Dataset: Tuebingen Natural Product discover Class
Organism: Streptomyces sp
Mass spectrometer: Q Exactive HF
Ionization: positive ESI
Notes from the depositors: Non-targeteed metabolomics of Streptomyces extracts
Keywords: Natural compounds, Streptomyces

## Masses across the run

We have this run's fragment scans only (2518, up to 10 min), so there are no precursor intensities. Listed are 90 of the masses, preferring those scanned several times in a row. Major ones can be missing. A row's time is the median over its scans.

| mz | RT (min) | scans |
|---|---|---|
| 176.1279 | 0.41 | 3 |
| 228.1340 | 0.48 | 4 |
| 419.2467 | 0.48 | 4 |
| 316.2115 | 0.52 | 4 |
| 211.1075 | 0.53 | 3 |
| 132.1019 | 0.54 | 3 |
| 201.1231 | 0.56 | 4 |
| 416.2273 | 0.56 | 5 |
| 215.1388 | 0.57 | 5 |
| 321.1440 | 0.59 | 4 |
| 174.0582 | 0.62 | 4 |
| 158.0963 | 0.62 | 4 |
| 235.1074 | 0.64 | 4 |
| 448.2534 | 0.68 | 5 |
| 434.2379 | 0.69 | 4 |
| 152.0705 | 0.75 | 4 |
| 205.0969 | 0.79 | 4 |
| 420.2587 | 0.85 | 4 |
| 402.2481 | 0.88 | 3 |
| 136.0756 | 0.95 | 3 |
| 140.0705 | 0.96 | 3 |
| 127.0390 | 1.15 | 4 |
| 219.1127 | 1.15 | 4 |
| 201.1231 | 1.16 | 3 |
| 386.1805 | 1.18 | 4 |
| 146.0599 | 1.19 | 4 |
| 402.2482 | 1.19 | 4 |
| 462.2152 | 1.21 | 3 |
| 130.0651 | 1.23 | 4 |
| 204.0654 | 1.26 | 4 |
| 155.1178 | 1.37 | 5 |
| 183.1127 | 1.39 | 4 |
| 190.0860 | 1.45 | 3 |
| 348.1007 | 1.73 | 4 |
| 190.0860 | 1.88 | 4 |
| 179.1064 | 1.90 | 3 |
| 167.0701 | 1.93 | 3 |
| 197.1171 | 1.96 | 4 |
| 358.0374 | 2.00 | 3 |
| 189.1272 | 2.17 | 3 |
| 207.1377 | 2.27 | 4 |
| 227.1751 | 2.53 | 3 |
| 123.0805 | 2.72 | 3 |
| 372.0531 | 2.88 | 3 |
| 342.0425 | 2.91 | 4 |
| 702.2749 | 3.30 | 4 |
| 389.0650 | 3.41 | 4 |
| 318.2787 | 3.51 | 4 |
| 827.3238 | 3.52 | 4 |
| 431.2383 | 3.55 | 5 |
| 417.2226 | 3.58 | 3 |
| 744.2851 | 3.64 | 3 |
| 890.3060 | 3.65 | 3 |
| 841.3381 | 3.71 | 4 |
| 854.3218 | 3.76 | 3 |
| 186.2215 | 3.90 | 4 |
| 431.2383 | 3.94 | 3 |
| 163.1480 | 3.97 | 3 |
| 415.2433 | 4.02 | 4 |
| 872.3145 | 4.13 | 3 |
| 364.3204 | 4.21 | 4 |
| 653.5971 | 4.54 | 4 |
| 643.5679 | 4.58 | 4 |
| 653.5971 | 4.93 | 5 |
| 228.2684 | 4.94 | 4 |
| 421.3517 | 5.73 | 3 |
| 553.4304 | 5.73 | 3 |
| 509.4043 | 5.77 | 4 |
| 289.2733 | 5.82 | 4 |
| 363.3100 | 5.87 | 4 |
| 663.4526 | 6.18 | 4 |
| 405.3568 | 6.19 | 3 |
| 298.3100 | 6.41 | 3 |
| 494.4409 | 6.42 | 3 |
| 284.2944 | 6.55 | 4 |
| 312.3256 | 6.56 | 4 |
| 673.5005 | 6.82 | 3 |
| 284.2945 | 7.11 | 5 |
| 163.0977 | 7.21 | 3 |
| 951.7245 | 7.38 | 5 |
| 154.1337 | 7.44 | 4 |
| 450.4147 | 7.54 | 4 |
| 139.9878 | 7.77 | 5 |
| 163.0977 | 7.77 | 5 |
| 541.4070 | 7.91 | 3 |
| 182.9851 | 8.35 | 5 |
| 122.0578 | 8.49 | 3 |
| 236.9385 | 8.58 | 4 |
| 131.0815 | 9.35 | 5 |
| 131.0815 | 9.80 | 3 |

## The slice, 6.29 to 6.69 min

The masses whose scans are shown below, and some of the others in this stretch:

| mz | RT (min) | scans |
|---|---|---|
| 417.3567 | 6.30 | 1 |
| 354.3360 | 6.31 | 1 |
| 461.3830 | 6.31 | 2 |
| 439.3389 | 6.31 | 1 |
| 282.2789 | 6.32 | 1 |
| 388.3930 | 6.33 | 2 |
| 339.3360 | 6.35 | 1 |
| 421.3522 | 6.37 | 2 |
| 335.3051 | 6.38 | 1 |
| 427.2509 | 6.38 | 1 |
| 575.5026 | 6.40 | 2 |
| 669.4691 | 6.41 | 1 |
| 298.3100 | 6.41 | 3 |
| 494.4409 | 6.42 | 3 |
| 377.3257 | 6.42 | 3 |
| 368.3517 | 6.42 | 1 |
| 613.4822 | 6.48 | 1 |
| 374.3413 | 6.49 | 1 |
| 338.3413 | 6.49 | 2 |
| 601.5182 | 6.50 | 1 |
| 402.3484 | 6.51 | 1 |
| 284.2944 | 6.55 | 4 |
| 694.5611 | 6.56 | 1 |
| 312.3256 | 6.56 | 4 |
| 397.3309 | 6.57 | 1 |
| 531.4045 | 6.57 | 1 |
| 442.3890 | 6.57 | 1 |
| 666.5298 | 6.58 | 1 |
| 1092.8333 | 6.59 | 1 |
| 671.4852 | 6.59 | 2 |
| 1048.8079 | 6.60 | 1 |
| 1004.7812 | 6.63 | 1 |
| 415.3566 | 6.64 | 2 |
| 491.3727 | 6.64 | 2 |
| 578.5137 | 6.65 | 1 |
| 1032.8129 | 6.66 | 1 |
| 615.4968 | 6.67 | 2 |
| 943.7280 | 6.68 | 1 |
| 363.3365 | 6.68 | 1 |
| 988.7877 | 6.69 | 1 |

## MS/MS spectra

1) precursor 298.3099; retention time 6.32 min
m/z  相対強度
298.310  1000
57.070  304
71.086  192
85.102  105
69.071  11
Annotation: Assigned ions: 85.102 C6H13+, 71.086 C5H11+, 57.070 C4H9+. Composition C19H40NO+; not identified further. Estimated probability 1.00.

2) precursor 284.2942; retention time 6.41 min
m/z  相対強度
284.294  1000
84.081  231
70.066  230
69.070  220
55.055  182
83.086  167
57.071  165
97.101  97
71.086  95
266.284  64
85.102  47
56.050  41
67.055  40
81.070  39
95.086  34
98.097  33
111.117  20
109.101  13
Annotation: Fragment formulas: 84.081 C5H10N+, 83.086 C6H11+, 70.066 C4H8N+, 69.070 C5H9+, 57.071 C4H9+, 55.055 C4H7+. Likely formula C18H37NO ([M+H]+, ion C18H38NO+). Estimated probability 0.90.
Possible structures for C18H37NO [M+H]+ (probability): N-octadecylidenehydroxylamine, CCCCCCCCCCCCCCCCCC=NO, p=18%; none of these, p=82%

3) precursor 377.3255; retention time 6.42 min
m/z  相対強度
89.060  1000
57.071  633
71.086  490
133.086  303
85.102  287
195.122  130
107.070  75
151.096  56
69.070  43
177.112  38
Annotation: Tentatively 2-[2-[2-(2-tridecoxyethoxy)ethoxy]ethoxy]ethanol, CCCCCCCCCCCCCOCCOCCOCCOCCO or a related isomer (C21H44O5, [M+H]+). Estimated probability 0.58. Likely class: Organooxygen compounds.

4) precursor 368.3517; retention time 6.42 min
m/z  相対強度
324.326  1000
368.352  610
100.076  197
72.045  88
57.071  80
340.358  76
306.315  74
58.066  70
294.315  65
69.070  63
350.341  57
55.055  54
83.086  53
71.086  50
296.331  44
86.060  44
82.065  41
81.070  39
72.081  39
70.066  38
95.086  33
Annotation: Fragment formulas: 324.326 C21H42NO+, 100.076 C5H10NO+, 72.045 C3H6NO+, 57.071 C4H9+. Composition C23H46NO2+; not identified further. Estimated probability 0.99.

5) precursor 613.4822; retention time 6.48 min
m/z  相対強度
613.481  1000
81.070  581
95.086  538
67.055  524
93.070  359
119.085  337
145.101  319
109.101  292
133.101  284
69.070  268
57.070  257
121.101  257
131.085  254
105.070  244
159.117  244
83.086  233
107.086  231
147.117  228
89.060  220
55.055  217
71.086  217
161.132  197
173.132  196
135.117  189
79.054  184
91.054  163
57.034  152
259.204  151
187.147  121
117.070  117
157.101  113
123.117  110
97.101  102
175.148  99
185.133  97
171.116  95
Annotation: Likely formula C39H64O5 ([M+H]+, ion C39H65O5+). Estimated probability 0.96. Likely class: Glycerolipids.

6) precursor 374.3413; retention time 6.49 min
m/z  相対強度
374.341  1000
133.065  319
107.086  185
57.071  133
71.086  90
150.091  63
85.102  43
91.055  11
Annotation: Likely formula C25H43NO ([M+H]+, ion C25H44NO+). Estimated probability 0.99.
Possible structures for C25H43NO [M+H]+ (probability): N-hexadecyl-2,4-dimethylbenzamide, CCCCCCCCCCCCCCCCNC(=O)c1ccc(C)cc1C, p=13%; CCCCCCCCCCCCCCCCNC(=O)c1cc(C)cc(C)c1 (in silico), p=4%; CCCCCCCCCCCCCCCCNC(=O)c1cccc(C)c1C (in silico), p=4%; none of these, p=79%

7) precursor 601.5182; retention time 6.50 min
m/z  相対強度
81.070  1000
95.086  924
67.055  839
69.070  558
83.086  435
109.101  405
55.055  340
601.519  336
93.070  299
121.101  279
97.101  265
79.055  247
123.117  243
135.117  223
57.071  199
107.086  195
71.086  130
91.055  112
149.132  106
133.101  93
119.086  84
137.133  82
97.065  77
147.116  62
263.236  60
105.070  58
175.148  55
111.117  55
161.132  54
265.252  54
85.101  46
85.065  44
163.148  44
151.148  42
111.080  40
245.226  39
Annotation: Likely formula C39H70O5 ([M+H-H2O]+, ion C39H69O4+). Estimated probability 0.91. Likely class: Glycerolipids.

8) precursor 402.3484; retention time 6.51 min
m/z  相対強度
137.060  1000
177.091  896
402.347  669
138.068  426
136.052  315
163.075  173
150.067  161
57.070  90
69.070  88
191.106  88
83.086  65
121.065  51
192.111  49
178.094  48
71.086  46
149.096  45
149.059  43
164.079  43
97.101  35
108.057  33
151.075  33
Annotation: By mass alone: 121.065 C8H9O+, 83.086 C6H11+, 69.070 C5H9+.

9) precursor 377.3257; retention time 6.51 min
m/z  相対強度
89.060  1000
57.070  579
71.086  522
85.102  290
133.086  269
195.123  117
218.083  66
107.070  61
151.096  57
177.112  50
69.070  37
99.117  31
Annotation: Assigned ions: 85.102 C6H13+, 71.086 C5H11+, 57.070 C4H9+. Tentatively 2-[2-[2-(2-tridecoxyethoxy)ethoxy]ethoxy]ethanol, CCCCCCCCCCCCCOCCOCCOCCOCCO or a related isomer (C21H44O5, [M+H]+). Estimated probability 0.58. Likely class: Organooxygen compounds.

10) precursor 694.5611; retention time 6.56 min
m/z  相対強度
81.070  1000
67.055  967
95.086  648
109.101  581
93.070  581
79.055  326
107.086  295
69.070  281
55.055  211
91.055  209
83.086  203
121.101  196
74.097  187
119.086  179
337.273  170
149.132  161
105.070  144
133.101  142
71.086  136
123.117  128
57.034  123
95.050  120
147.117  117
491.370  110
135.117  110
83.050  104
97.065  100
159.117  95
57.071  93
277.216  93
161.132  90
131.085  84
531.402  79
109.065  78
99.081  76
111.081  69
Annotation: By mass alone: 109.101 C8H13+, 95.086 C7H11+, 93.070 C7H9+, 81.070 C6H9+, 79.055 C6H7+.

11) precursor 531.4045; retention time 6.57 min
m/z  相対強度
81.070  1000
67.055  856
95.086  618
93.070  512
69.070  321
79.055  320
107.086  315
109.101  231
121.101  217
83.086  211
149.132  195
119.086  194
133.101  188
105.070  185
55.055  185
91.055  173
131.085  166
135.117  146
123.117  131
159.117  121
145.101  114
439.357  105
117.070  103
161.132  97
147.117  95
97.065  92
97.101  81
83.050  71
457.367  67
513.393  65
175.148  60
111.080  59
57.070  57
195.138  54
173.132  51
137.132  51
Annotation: Fragment formulas: 95.086 C7H11+, 93.070 C7H9+, 81.070 C6H9+, 67.055 C5H7+. Composition C33H55O5+; not identified further. Estimated probability 0.99.

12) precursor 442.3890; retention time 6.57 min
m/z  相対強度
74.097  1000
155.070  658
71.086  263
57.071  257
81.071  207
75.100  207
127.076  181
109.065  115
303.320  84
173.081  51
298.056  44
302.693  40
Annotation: Composition C26H52NO4+; not identified further. Estimated probability 0.98. Likely class: Fatty Acyls.

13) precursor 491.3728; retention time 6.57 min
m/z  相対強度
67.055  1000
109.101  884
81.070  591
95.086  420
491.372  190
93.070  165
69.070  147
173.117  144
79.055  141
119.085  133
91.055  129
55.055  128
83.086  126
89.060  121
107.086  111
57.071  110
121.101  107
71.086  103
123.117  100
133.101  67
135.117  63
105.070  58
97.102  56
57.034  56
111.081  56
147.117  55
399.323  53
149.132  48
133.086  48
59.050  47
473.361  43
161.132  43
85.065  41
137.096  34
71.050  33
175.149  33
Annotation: Composition C30H51O5+; not identified further. Estimated probability 0.98.

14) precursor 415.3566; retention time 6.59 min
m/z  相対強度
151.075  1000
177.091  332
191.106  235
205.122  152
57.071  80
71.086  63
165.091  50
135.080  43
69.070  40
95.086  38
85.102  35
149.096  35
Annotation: Ion formula probably C28H47O2+. Estimated probability 0.58.

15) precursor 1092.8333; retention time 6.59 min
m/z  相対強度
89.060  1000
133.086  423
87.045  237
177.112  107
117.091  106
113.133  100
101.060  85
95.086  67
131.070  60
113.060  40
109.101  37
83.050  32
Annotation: Ion formula probably C67H115NO8P+. Estimated probability 0.51.

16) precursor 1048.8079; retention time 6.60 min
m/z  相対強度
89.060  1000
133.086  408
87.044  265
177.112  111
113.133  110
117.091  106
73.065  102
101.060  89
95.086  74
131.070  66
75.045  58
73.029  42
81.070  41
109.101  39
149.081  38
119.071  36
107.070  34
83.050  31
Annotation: By mass alone: 133.086 C6H13O3+, 117.091 C6H13O2+, 113.133 C8H17+, 89.060 C4H9O2+, 87.044 C4H7O2+. Possible markers: 133.086 (polyethylene glycol unit), 89.060 (polyethylene glycol unit).

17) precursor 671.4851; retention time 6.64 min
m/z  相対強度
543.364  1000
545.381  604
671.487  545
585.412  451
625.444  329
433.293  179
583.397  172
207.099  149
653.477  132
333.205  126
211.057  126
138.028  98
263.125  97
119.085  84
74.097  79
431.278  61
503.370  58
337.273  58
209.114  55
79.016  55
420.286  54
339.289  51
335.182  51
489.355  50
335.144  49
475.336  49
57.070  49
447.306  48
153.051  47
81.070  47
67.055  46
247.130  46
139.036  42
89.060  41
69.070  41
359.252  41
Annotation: Mass differences fit H2O to 653.477, C2H6O to 625.444. By mass alone: 119.085 C9H11+, 74.097 C4H12N+.

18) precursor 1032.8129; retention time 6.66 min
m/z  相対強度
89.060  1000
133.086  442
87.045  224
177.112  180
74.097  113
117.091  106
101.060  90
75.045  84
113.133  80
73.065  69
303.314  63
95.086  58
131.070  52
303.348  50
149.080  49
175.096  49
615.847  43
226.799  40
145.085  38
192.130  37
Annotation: By mass alone: 133.086 C6H13O3+, 117.091 C6H13O2+, 89.060 C4H9O2+, 87.045 C4H7O2+, 74.097 C4H12N+. Possible markers: 133.086 (polyethylene glycol unit), 89.060 (polyethylene glycol unit).

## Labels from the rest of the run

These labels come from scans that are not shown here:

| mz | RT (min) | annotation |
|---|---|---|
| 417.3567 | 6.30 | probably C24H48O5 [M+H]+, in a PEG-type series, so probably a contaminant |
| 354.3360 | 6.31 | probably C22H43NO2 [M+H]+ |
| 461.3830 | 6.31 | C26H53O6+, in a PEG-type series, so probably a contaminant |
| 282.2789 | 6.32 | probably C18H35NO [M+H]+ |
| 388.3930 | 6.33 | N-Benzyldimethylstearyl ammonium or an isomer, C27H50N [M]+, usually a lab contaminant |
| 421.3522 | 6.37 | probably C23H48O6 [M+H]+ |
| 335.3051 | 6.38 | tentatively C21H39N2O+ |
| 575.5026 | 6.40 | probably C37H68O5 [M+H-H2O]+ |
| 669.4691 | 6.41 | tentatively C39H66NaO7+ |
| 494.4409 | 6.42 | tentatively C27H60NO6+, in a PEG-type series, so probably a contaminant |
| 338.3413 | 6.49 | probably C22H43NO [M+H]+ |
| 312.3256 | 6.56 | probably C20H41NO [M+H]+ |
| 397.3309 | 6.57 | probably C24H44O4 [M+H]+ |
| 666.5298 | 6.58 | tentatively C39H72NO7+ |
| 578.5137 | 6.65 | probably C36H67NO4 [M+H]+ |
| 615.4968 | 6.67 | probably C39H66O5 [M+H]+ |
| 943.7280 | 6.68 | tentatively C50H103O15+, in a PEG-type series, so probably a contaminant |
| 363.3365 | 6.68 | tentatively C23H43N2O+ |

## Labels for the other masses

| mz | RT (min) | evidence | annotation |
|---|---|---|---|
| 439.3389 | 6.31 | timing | probably [M+Na]+ of the molecule that gives 417.3567 (C24H48O5), in a PEG-type series, so probably a contaminant |
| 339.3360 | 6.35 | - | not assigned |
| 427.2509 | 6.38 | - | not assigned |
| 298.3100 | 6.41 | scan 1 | C19H40NO+ |
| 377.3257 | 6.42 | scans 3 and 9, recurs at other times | tentatively 2-[2-[2-(2-tridecoxyethoxy)ethoxy]ethoxy]ethanol or an isomer, C21H44O5 [M+H]+, usually a lab contaminant (perhaps background, or a peak's tail) |
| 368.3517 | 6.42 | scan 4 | C23H46NO2+ |
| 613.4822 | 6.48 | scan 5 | probably C39H64O5 [M+H]+ |
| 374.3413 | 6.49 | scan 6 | probably C25H43NO [M+H]+ |
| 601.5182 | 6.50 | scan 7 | probably C39H70O5 [M+H-H2O]+ |
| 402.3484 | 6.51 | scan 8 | not assigned |
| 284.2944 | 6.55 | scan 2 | probably C18H37NO [M+H]+ |
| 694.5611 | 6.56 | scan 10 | not assigned |
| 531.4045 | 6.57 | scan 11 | C33H55O5+ |
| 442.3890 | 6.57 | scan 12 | C26H52NO4+ |
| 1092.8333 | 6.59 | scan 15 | tentatively C67H115NO8P+, in a PEG-type series, so probably a contaminant |
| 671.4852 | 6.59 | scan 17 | not assigned |
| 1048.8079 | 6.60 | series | likely a PEG-type polymer or detergent, one of a series 44.026 Da apart in neutral mass |
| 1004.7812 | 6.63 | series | likely a PEG-type polymer or detergent, one of a series 44.026 Da apart in neutral mass |
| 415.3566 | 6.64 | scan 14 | tentatively C28H47O2+ |
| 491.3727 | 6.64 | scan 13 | C30H51O5+ |
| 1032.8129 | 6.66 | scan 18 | not assigned |
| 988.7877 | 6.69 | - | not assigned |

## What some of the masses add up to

- At 6.30 min, 2 masses probably come from one molecule, C24H48O5, in a PEG-type series, so probably a contaminant: 417.3567 [M+H]+ and 439.3389 [M+Na]+.